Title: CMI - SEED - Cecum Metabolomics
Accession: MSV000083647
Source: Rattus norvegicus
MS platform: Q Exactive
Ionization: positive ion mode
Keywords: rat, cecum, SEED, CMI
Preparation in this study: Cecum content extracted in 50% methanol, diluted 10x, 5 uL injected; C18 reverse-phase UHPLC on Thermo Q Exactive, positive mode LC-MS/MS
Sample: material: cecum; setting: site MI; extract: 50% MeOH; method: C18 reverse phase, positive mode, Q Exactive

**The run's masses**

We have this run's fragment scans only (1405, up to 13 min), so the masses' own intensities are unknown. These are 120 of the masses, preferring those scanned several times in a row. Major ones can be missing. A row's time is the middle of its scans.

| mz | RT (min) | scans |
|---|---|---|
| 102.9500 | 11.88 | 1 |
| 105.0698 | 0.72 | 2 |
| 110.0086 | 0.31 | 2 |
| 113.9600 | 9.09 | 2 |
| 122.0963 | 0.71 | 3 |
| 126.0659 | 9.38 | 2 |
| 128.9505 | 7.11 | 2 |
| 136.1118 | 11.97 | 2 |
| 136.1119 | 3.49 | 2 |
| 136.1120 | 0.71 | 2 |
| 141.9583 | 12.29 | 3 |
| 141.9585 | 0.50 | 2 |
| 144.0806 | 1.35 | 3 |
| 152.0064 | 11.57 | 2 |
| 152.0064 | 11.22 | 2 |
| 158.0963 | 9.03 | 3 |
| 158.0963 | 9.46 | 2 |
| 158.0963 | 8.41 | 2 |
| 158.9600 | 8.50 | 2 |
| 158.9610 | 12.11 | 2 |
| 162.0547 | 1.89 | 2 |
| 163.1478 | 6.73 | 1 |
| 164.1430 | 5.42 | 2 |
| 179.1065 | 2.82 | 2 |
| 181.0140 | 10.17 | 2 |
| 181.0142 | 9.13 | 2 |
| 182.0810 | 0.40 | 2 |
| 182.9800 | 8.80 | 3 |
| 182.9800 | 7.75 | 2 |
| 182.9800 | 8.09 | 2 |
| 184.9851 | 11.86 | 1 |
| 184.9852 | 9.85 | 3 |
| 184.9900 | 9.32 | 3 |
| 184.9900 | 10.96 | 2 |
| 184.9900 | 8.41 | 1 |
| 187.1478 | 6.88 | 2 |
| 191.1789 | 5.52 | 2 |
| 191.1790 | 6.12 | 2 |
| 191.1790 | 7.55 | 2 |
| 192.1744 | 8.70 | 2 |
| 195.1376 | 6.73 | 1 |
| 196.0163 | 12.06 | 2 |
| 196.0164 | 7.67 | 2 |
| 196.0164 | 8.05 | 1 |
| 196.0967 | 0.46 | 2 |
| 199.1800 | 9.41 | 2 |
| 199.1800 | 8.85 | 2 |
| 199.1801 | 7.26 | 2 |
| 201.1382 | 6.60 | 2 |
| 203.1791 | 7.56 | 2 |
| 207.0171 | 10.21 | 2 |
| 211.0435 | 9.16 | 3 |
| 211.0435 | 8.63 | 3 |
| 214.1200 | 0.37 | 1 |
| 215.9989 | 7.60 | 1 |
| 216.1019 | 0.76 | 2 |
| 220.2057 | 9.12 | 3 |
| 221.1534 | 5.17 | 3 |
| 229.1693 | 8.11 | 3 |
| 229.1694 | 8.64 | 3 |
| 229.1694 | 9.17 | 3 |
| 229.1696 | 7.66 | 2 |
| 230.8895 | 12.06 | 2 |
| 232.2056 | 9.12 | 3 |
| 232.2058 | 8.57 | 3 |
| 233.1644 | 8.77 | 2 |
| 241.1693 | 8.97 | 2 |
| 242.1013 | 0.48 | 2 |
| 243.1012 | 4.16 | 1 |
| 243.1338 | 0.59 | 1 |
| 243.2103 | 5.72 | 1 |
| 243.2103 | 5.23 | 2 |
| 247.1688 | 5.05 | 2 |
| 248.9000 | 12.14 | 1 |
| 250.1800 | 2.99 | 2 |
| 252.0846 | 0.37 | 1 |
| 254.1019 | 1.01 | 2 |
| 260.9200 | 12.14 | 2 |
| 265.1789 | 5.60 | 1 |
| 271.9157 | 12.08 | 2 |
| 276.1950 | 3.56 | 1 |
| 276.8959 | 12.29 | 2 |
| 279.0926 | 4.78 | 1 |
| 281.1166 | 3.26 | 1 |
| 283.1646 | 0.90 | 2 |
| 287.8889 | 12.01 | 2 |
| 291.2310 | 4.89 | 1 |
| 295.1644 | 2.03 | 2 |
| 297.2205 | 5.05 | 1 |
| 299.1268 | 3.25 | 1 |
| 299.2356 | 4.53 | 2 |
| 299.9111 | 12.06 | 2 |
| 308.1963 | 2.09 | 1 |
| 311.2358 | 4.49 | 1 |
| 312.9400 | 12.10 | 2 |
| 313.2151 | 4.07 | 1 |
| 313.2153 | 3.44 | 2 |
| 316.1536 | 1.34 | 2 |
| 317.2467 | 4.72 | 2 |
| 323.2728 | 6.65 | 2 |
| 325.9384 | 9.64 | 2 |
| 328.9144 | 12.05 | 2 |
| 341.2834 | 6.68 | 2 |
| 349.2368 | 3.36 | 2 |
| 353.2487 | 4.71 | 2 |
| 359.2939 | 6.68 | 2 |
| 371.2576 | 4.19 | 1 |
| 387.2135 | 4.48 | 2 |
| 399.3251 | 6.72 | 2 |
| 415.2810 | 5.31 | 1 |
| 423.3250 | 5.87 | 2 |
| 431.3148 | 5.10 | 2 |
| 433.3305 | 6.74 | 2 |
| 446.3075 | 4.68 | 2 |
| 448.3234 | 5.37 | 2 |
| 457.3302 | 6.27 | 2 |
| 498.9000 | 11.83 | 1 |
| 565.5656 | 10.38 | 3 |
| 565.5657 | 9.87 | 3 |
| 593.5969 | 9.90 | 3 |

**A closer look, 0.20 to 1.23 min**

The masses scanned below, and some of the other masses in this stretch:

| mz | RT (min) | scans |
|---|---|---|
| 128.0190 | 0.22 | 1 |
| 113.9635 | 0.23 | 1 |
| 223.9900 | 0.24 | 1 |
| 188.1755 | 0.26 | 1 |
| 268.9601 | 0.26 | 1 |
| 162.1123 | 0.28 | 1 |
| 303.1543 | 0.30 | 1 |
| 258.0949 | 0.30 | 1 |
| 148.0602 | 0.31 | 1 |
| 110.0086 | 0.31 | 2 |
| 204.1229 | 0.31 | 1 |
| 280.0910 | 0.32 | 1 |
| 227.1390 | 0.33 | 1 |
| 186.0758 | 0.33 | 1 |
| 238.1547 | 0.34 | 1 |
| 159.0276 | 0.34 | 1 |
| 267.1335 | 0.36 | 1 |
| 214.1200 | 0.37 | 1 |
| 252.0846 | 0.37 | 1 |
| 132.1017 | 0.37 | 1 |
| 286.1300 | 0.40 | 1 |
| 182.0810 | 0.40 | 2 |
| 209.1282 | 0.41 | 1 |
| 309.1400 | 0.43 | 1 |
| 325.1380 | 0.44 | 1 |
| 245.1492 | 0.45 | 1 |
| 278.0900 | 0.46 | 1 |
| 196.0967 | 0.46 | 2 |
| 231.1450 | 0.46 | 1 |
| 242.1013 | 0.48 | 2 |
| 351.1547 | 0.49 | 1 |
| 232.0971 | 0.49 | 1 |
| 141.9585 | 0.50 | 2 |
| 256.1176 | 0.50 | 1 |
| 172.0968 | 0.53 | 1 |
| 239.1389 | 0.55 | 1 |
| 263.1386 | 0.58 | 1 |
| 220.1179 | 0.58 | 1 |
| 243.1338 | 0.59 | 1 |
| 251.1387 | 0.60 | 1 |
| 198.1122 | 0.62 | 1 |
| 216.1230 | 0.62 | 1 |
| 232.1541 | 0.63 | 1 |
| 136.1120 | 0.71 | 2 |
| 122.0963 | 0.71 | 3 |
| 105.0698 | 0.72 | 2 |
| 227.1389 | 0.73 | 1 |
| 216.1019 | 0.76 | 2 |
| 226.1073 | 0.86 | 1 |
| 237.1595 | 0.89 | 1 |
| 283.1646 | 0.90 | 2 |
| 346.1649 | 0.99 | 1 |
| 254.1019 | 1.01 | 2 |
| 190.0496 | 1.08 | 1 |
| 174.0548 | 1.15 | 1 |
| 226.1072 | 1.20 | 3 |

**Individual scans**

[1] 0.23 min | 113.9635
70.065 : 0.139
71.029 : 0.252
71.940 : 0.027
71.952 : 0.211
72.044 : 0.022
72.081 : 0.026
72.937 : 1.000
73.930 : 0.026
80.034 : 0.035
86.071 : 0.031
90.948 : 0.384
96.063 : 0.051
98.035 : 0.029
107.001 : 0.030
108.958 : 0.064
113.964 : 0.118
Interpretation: Likely iron adduct ion: FeC2H4NO+. Estimated probability 0.97.

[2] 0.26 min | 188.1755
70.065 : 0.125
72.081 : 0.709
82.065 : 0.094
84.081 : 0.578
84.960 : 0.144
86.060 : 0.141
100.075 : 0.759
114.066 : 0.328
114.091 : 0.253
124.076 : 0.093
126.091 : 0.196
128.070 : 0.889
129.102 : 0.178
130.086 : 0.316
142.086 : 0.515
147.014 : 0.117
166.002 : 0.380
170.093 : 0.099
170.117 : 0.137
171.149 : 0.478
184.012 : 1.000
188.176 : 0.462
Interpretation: Likely formula C9H21N3O ([M+H]+, ion C9H22N3O+).

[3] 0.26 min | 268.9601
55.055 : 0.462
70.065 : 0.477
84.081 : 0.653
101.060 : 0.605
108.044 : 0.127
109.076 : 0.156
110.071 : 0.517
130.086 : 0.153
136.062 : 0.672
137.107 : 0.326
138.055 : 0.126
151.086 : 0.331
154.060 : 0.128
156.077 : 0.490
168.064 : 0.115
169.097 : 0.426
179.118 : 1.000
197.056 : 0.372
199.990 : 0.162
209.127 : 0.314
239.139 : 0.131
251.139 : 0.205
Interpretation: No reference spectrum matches. Formula: undetermined. Low-mass fragments fit 55.055 C4H7+.

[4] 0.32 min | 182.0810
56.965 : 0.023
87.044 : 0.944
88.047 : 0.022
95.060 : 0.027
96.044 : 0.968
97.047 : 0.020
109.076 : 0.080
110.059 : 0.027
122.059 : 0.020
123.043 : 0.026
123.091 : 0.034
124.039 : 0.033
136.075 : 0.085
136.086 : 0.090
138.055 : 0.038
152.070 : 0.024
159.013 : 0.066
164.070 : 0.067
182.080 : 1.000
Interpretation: Ion formula C9H12NO3+; adduct and structure open. Estimated probability 1.00.
Assigned peaks:
- 87.044 = C4H7O2+ (loss of C5H5NO)
- 96.044 = C5H6NO+ (loss of C4H6O2)
- 136.075 = C8H10NO+ (loss of CH2O2)
- 164.070 = C9H10NO2+ (loss of H2O)
- 182.080 = C9H12NO3+ (precursor)
Chance of each structure for C9H11NO3 [M+H]+:
- 4-(4-oxo-1-pyridinyl)butanoic acid, O=C(O)CCCn1ccc(=O)cc1, p=6%
- 4-(2-oxo-1-pyridinyl)butanoic acid, O=C(O)CCCn1ccccc1=O, p=4%
- O=C([O-])CCC[n+]1cccc(O)c1 (in silico), p=4%
- not listed, p=86%

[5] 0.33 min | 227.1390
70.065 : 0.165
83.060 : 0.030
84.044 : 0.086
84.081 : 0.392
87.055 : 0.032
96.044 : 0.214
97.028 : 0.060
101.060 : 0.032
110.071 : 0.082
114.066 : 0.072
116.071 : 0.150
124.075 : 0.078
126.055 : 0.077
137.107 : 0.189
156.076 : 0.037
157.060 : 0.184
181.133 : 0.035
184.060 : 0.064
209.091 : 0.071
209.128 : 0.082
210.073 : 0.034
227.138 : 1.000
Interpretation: Likely formula C11H18N2O3 ([M+H]+, ion C11H19N2O3+). Estimated probability 0.77.
Assigned peaks:
- 70.065 = C4H8N+ (loss of C7H11NO3)
- 83.060 = C4H7N2+ (loss of C7H12O3)
- 84.044 = C4H6NO+ (loss of C7H13NO2)
- 84.081 = C5H10N+ (loss of C6H9NO3)
- 87.055 = C3H7N2O+ (loss of C8H12O2)
- 96.044 = C5H6NO+ (loss of C6H13NO2)
- 97.028 = C5H5O2+ (loss of C6H14N2O)
- 101.060 = C5H9O2+ (loss of C6H10N2O)
- 116.071 = C5H10NO2+ (loss of C6H9NO)
- 124.075 = C7H10NO+ (loss of C4H9NO2)
- 126.055 = C6H8NO2+ (loss of C5H11NO)
- 137.107 = C8H13N2+ (loss of C3H6O3)
- 157.060 = C6H9N2O3+ (loss of C5H10)
- 181.133 = C10H17N2O+ (loss of CH2O2)
- 209.128 = C11H17N2O2+ (loss of H2O)
- 227.138 = C11H19N2O3+ (precursor)

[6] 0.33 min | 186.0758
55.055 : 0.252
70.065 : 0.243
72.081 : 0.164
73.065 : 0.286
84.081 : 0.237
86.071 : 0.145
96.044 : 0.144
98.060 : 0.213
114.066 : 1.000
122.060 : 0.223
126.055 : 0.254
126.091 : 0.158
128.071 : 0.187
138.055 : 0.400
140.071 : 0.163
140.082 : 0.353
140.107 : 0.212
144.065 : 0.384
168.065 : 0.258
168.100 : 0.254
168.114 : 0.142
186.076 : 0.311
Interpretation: Ion formula C8H12NO4+; adduct and structure open. Estimated probability 1.00.
Assigned peaks:
- 55.055 = C4H7+ (loss of C4H5NO4)
- 70.065 = C4H8N+ (loss of C4H4O4)
- 72.081 = C4H10N+ (loss of C4H2O4)
- 73.065 = C4H9O+ (loss of C4H3NO3)
- 84.081 = C5H10N+ (loss of C3H2O4)
- 96.044 = C5H6NO+ (loss of C3H6O3)
- 98.060 = C5H8NO+ (loss of C3H4O3)
- 122.060 = C7H8NO+ (loss of CH2O2 + H2O)
- 126.055 = C6H8NO2+ (loss of C2H4O2)
- 128.071 = C6H10NO2+ (loss of C2H2O2)
- 138.055 = C7H8NO2+ (loss of CH4O2)
- 140.071 = C7H10NO2+ (loss of CH2O2)
- 144.065 = C6H10NO3+ (loss of C2H2O)
- 168.065 = C8H10NO3+ (loss of H2O)
- 186.076 = C8H12NO4+ (precursor)
Chance of each structure:
- N-acetylglucosamine, CC(=O)NC1C(O)OC(CO)C(O)C1O as [M+H-2H2O]+, p=27%
- CC(=O)NC1=CC(O)C(CO)OC1O as [M+H-H2O]+, p=7%
- CC(=O)NC1C2OCC(O2)C(O)C1O as [M+H-H2O]+, p=6%
- N-Acetyl-D-Mannosamine, CC(=O)NC(C=O)C(O)C(O)C(O)CO as [M+H-2H2O]+, p=5%
- CC(=O)NC1C(O)OC2COC1C2O as [M+H-H2O]+, p=3%
- not listed, p=52%

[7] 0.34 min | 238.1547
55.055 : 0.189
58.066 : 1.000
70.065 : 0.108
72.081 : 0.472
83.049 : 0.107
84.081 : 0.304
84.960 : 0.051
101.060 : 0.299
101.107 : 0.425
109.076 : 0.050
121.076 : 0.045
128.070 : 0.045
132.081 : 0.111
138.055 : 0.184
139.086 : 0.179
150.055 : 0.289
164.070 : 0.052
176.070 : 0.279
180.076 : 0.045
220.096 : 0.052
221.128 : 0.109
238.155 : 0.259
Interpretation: Ion formula C12H20N3O2+; adduct and structure open. Estimated probability 0.92.
Assigned peaks:
- 55.055 = C4H7+ (loss of C8H13N3O2)
- 58.066 = C3H8N+ (loss of C9H12N2O2)
- 70.065 = C4H8N+ (loss of C8H12N2O2)
- 72.081 = C4H10N+ (loss of C8H10N2O2)
- 83.049 = C5H7O+ (loss of C7H13N3O)
- 84.081 = C5H10N+ (loss of C7H10N2O2)
- 101.060 = C5H9O2+ (loss of C7H11N3)
- 101.107 = C5H13N2+ (loss of C7H7NO2)
- 109.076 = C6H9N2+ (loss of C6H11NO2)
- 121.076 = C7H9N2+ (loss of C5H11NO2)
- 128.070 = C6H10NO2+ (loss of C6H10N2)
- 132.081 = C9H10N+ (loss of C3H10N2O2)
- 138.055 = C7H8NO2+ (loss of C5H12N2)
- 139.086 = C7H11N2O+ (loss of C5H9NO)
- 150.055 = C8H8NO2+ (loss of C4H12N2)
- 164.070 = C9H10NO2+ (loss of C3H10N2)
- 180.076 = C8H10N3O2+ (loss of C4H10)
- 221.128 = C12H17N2O2+ (loss of NH3)
- 238.155 = C12H20N3O2+ (precursor)

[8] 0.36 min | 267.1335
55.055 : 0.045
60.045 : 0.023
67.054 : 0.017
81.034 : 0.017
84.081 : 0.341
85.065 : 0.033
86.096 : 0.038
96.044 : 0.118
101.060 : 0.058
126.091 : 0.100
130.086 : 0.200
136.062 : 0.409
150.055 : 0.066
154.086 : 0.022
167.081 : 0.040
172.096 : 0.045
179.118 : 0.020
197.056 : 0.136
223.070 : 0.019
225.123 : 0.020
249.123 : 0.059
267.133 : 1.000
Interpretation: Ion formula C13H19N2O4+; adduct and structure open. Another ion of the same compound would help confirm this. Estimated probability 0.93.
Assigned peaks:
- 55.055 = C4H7+
- 60.045 = C2H6NO+
- 67.054 = C5H7+
- 81.034 = C5H5O+ (loss of C8H14N2O3)
- 84.081 = C5H10N+ (loss of C8H9NO4)
- 85.065 = C5H9O+ (loss of C8H10N2O3)
- 86.096 = C5H12N+ (loss of C8H7NO4)
- 96.044 = C5H6NO+ (loss of C8H13NO3)
- 101.060 = C5H9O2+ (loss of C8H10N2O2)
- 126.091 = C7H12NO+ (loss of C6H7NO3)
- 130.086 = C6H12NO2+ (loss of C7H7NO2)
- 150.055 = C8H8NO2+ (loss of C5H11NO2)
- 154.086 = C8H12NO2+ (loss of C5H7NO2)
- 167.081 = C8H11N2O2+ (loss of C5H8O2)
- 172.096 = C8H14NO3+ (loss of C5H5NO)
- 179.118 = C10H15N2O+ (loss of C3H4O3)
- 197.056 = C8H9N2O4+ (loss of C5H10)
- 223.070 = C10H11N2O4+ (loss of C3H8)
- 225.123 = C11H17N2O3+ (loss of C2H2O)
- 249.123 = C13H17N2O3+ (loss of H2O)
- 267.133 = C13H19N2O4+ (precursor)

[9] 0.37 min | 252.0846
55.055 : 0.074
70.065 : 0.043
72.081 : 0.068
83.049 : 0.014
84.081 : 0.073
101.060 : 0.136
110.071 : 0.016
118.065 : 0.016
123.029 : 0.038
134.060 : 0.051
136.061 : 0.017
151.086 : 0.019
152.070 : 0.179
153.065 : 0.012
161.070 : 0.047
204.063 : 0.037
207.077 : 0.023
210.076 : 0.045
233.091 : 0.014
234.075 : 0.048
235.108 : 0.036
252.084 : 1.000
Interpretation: Ion formula C10H15NNaO5+; adduct and structure open. Another ion of the same compound would help confirm this. Estimated probability 0.91.
Assigned peaks:
- 55.055 = C4H7+ (loss of C6H8NNaO5)
- 70.065 = C4H8N+ (loss of C6H7NaO5)
- 72.081 = C4H10N+ (loss of C6H5NaO5)
- 83.049 = C5H7O+ (loss of C5H8NNaO4)
- 84.081 = C5H10N+ (loss of C5H5NaO5)
- 101.060 = C5H9O2+ (loss of C5H6NNaO3)
- 118.065 = C8H8N+
- 123.029 = C3H7O5+ (loss of C7H8NNa)
- 134.060 = C8H8NO+
- 152.070 = C8H10NO2+ (loss of C2H5NaO3)
- 204.063 = C9H11NNaO3+ (loss of CH4O2)
- 210.076 = C10H12NO4+
- 252.084 = C10H15NNaO5+ (precursor)

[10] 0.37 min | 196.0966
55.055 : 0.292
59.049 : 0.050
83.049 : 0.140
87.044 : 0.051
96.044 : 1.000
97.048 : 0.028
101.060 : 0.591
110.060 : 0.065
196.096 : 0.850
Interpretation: Ion formula C10H14NO3+; adduct and structure open. Estimated probability 0.99.
Assigned peaks:
- 55.055 = C4H7+ (loss of C6H7NO3)
- 59.049 = C3H7O+ (loss of C7H7NO2)
- 83.049 = C5H7O+ (loss of C5H7NO2)
- 87.044 = C4H7O2+ (loss of C6H7NO)
- 96.044 = C5H6NO+ (loss of C5H8O2)
- 101.060 = C5H9O2+ (loss of C5H5NO)
- 110.060 = C6H8NO+ (loss of C4H6O2)
- 196.096 = C10H14NO3+ (precursor)

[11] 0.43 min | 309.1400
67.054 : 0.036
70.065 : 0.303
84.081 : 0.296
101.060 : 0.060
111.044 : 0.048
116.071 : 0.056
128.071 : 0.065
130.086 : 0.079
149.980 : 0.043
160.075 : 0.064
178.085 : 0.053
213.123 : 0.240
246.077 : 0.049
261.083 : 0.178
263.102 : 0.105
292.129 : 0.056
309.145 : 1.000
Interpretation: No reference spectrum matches. Formula candidates: C10H21N4O7+ 0.19. Low-mass fragments fit 130.086 C6H12NO2+, 128.071 C6H10NO2+, 116.071 C5H10NO2+, 101.060 C5H9O2+, 84.081 C5H10N+, 70.065 C4H8N+, 67.054 C5H7+.

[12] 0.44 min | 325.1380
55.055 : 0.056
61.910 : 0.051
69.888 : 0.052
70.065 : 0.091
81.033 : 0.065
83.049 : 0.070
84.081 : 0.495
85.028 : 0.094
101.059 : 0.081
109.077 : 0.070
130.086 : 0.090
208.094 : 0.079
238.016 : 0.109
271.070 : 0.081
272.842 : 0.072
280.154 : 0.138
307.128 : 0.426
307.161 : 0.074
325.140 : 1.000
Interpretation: Best ion formula, uncertain: C15H21N2O6+. This scan alone may not settle the call. Estimated probability 0.71.
Assigned peaks:
- 55.055 = C4H7+
- 70.065 = C4H8N+
- 81.033 = C5H5O+
- 83.049 = C5H7O+
- 84.081 = C5H10N+
- 85.028 = C4H5O2+
- 101.059 = C5H9O2+
- 109.077 = C6H9N2+
- 130.086 = C6H12NO2+ (loss of C9H9NO4)
- 307.128 = C15H19N2O5+ (loss of H2O)
- 325.140 = C15H21N2O6+ (precursor)

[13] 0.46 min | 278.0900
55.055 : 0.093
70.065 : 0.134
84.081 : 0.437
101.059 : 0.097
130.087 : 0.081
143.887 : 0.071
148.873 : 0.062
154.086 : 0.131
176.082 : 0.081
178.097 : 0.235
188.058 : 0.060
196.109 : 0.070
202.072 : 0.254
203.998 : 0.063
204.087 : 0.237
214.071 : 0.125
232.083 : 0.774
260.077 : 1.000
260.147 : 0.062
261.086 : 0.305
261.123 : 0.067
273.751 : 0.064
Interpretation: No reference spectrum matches. Formula: undetermined. Low-mass fragments fit 154.086 C8H12NO2+, 101.059 C5H9O2+, 84.081 C5H10N+, 70.065 C4H8N+, 55.055 C4H7+.

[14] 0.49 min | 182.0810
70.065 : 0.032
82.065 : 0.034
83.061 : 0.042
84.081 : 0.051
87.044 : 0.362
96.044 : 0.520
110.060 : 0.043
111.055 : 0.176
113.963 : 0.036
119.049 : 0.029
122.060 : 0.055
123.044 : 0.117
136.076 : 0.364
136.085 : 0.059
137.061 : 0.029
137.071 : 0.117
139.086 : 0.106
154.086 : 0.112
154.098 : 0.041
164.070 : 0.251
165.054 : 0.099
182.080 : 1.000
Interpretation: Ion formula C9H12NO3+; adduct and structure open. Estimated probability 1.00.
Assigned peaks:
- 70.065 = C4H8N+ (loss of C5H4O3)
- 82.065 = C5H8N+ (loss of C4H4O3)
- 84.081 = C5H10N+ (loss of C4H2O3)
- 87.044 = C4H7O2+ (loss of C5H5NO)
- 96.044 = C5H6NO+ (loss of C4H6O2)
- 110.060 = C6H8NO+ (loss of C3H4O2)
- 119.049 = C8H7O+ (loss of CH5NO2)
- 122.060 = C7H8NO+ (loss of C2H4O2)
- 123.044 = C7H7O2+ (loss of C2H5NO)
- 136.076 = C8H10NO+ (loss of CH2O2)
- 154.086 = C8H12NO2+ (loss of CO)
- 164.070 = C9H10NO2+ (loss of H2O)
- 165.054 = C9H9O3+ (loss of NH3)
- 182.080 = C9H12NO3+ (precursor)

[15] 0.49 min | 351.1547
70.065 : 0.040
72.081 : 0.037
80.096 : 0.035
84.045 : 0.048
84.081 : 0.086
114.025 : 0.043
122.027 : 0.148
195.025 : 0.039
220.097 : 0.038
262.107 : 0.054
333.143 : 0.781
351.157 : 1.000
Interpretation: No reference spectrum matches. Formula candidates: C17H23N2O6+ 0.86. Top candidate: [M+H]+ of C17H22N2O6. Assuming C17H23N2O6+: fragment formulas: 333.143 C17H21N2O5+, 262.107 C14H16NO4+, 220.097 C12H14NO3+, 84.081 C5H10N+, 84.045 C4H6NO+, 72.081 C4H10N+, 70.065 C4H8N+. Neutral losses: H2O to 333.143.

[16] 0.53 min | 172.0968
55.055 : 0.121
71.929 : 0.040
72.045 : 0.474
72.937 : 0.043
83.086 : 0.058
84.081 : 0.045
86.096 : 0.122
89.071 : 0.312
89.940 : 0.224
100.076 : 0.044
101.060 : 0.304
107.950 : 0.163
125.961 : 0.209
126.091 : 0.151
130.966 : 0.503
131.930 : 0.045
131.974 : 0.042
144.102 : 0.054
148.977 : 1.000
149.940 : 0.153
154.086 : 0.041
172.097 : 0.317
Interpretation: Ion formula C8H14NO3+; adduct and structure open. This scan alone may not settle the call. Much of the strong signal is not assigned to this ion.

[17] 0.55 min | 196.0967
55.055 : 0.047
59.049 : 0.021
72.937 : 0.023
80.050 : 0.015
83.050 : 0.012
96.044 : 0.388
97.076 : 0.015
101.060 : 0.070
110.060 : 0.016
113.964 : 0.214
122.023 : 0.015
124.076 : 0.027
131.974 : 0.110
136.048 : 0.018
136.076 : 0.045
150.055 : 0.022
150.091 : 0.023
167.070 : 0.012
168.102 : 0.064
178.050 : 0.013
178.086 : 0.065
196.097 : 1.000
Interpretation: Ion formula C10H14NO3+; adduct and structure open. Estimated probability 0.97.
Assigned peaks:
- 55.055 = C4H7+ (loss of C6H7NO3)
- 59.049 = C3H7O+ (loss of C7H7NO2)
- 96.044 = C5H6NO+ (loss of C5H8O2)
- 101.060 = C5H9O2+ (loss of C5H5NO)
- 110.060 = C6H8NO+ (loss of C4H6O2)
- 124.076 = C7H10NO+ (loss of C3H4O2)
- 136.076 = C8H10NO+ (loss of C2H4O2)
- 150.055 = C8H8NO2+ (loss of C2H6O)
- 150.091 = C9H12NO+ (loss of CH2O2)
- 168.102 = C9H14NO2+ (loss of CO)
- 178.086 = C10H12NO2+ (loss of H2O)
- 196.097 = C10H14NO3+ (precursor)
Chance of each structure for C10H13NO3 [M+H]+:
- 5-(4-oxo-1-pyridinyl)pentanoic acid, O=C(O)CCCCn1ccc(=O)cc1, p=15%
- O=C([O-])CCCC[n+]1cccc(O)c1 (in silico), p=4%
- not listed, p=81%

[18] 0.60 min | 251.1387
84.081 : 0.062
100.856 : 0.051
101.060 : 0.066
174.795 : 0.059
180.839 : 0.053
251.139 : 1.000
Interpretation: Best ion formula, uncertain: C13H19N2O3+.

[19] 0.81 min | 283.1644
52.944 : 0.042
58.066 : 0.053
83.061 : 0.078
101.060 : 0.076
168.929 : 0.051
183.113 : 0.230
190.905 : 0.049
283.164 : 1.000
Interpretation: Best ion formula, uncertain: C14H23N2O4+. Another ion of the same compound would help confirm this. Estimated probability 0.71.
Assigned peaks:
- 58.066 = C3H8N+
- 83.061 = C4H7N2+
- 101.060 = C5H9O2+ (loss of C9H14N2O2)
- 183.113 = C9H15N2O2+ (loss of C5H8O2)
- 283.164 = C14H23N2O4+ (precursor)

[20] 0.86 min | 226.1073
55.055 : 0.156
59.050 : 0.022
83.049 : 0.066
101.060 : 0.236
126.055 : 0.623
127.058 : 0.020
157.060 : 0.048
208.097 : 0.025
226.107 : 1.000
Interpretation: Best ion formula, uncertain: C11H16NO4+. Estimated probability 0.63.
Assigned peaks:
- 55.055 = C4H7+ (loss of C7H9NO4)
- 83.049 = C5H7O+ (loss of C6H9NO3)
- 101.060 = C5H9O2+ (loss of C6H7NO2)
- 126.055 = C6H8NO2+ (loss of C5H8O2)
- 208.097 = C11H14NO3+ (loss of H2O)
- 226.107 = C11H16NO4+ (precursor)
Chance of each structure for C11H15NO4 [M+H]+:
- 5-(3-hydroxy-2-methyl-4-oxo-1-pyridinyl)pentanoic acid, Cc1c(O)c(=O)ccn1CCCCC(=O)O, p=35%
- not listed, p=65%

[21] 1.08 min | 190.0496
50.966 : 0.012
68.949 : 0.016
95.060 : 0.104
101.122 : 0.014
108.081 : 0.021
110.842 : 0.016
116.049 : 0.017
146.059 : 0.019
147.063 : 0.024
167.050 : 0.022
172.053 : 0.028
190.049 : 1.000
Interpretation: Best ion formula, uncertain: C10H8NO3+. This scan alone may not settle the call.

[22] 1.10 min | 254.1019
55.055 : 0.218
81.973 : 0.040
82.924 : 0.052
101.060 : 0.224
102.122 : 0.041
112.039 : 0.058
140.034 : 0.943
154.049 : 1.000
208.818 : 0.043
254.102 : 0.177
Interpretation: Ion formula C12H16NO5+; adduct and structure open. Estimated probability 0.99. Likely class: Pyridines and derivatives.
Assigned peaks:
- 55.055 = C4H7+ (loss of C8H9NO5)
- 101.060 = C5H9O2+ (loss of C7H7NO3)
- 112.039 = C5H6NO2+ (loss of C7H10O3)
- 140.034 = C6H6NO3+ (loss of C6H10O2)
- 154.049 = C7H8NO3+ (loss of C5H8O2)
- 254.102 = C12H16NO5+ (precursor)

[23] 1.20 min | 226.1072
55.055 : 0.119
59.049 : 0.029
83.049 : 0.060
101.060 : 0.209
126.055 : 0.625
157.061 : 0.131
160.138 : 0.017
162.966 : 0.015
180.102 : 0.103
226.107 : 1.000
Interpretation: Best ion formula, uncertain: C11H16NO4+. Estimated probability 0.63.
Assigned peaks:
- 55.055 = C4H7+ (loss of C7H9NO4)
- 59.049 = C3H7O+ (loss of C8H9NO3)
- 83.049 = C5H7O+ (loss of C6H9NO3)
- 101.060 = C5H9O2+ (loss of C6H7NO2)
- 126.055 = C6H8NO2+ (loss of C5H8O2)
- 180.102 = C10H14NO2+ (loss of CH2O2)
- 226.107 = C11H16NO4+ (precursor)
Chance of each structure for C11H15NO4 [M+H]+:
- 5-(3-hydroxy-2-methyl-4-oxo-1-pyridinyl)pentanoic acid, Cc1c(O)c(=O)ccn1CCCCC(=O)O, p=35%
- not listed, p=65%

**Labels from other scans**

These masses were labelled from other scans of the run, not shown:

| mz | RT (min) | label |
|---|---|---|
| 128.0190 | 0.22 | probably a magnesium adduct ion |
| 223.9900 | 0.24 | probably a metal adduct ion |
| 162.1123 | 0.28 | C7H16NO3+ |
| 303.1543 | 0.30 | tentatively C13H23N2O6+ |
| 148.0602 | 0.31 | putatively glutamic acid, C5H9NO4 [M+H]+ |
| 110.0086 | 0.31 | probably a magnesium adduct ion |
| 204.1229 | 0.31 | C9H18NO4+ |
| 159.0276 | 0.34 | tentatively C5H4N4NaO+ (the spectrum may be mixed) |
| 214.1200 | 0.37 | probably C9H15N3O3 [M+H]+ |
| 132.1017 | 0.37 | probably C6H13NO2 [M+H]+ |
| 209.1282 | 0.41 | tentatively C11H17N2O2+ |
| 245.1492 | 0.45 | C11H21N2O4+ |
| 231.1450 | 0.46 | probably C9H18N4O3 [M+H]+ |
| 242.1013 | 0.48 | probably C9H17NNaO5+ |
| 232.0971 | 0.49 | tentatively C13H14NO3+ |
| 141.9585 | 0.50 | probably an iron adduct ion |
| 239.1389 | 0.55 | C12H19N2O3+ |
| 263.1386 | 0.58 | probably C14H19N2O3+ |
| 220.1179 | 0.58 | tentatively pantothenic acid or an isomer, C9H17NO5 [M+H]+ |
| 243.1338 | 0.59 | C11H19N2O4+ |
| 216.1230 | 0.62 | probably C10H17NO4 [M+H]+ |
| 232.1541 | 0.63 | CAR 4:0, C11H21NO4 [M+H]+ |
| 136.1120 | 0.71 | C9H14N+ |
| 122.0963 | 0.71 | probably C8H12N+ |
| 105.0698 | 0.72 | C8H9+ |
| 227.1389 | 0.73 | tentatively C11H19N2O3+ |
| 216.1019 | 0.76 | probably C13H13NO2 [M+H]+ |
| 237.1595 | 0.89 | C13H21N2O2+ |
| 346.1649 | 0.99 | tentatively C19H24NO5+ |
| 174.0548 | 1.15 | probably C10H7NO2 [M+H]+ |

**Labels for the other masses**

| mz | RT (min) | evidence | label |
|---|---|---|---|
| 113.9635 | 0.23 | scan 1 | probably an iron adduct ion |
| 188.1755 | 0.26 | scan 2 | probably C9H21N3O [M+H]+ |
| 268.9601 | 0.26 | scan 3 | unassigned |
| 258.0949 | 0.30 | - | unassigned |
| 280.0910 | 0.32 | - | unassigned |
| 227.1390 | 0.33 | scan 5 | probably C11H18N2O3 [M+H]+ |
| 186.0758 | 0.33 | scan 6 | C8H12NO4+ |
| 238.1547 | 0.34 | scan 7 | C12H20N3O2+ |
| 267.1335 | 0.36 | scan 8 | probably C13H19N2O4+ |
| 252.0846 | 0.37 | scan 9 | probably C10H15NNaO5+ |
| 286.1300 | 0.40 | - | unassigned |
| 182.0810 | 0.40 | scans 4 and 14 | C9H12NO3+ |
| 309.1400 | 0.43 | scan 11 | unassigned |
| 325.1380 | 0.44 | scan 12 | tentatively C15H21N2O6+ |
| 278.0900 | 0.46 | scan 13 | unassigned |
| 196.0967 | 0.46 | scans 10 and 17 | C10H14NO3+ |
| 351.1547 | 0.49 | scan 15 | unassigned |
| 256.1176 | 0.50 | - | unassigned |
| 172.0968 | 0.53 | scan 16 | probably C8H14NO3+ (the spectrum may be mixed) |
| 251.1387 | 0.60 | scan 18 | tentatively C13H19N2O3+ |
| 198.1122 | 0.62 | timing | probably [M+H-H2O]+ of the molecule that gives 216.1230 (C10H17NO4) |
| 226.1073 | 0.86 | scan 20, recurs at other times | tentatively C11H16NO4+ (perhaps background, or a peak's tail) |
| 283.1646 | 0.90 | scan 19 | tentatively C14H23N2O4+ |
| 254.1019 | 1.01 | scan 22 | C12H16NO5+ |
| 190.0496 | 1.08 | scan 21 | tentatively C10H8NO3+ |
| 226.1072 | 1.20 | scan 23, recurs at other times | tentatively C11H16NO4+ (perhaps background, or a peak's tail) |

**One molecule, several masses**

- At 0.62 min, 2 masses probably come from one molecule, C10H17NO4: 216.1230 [M+H]+ and 198.1122 [M+H-H2O]+.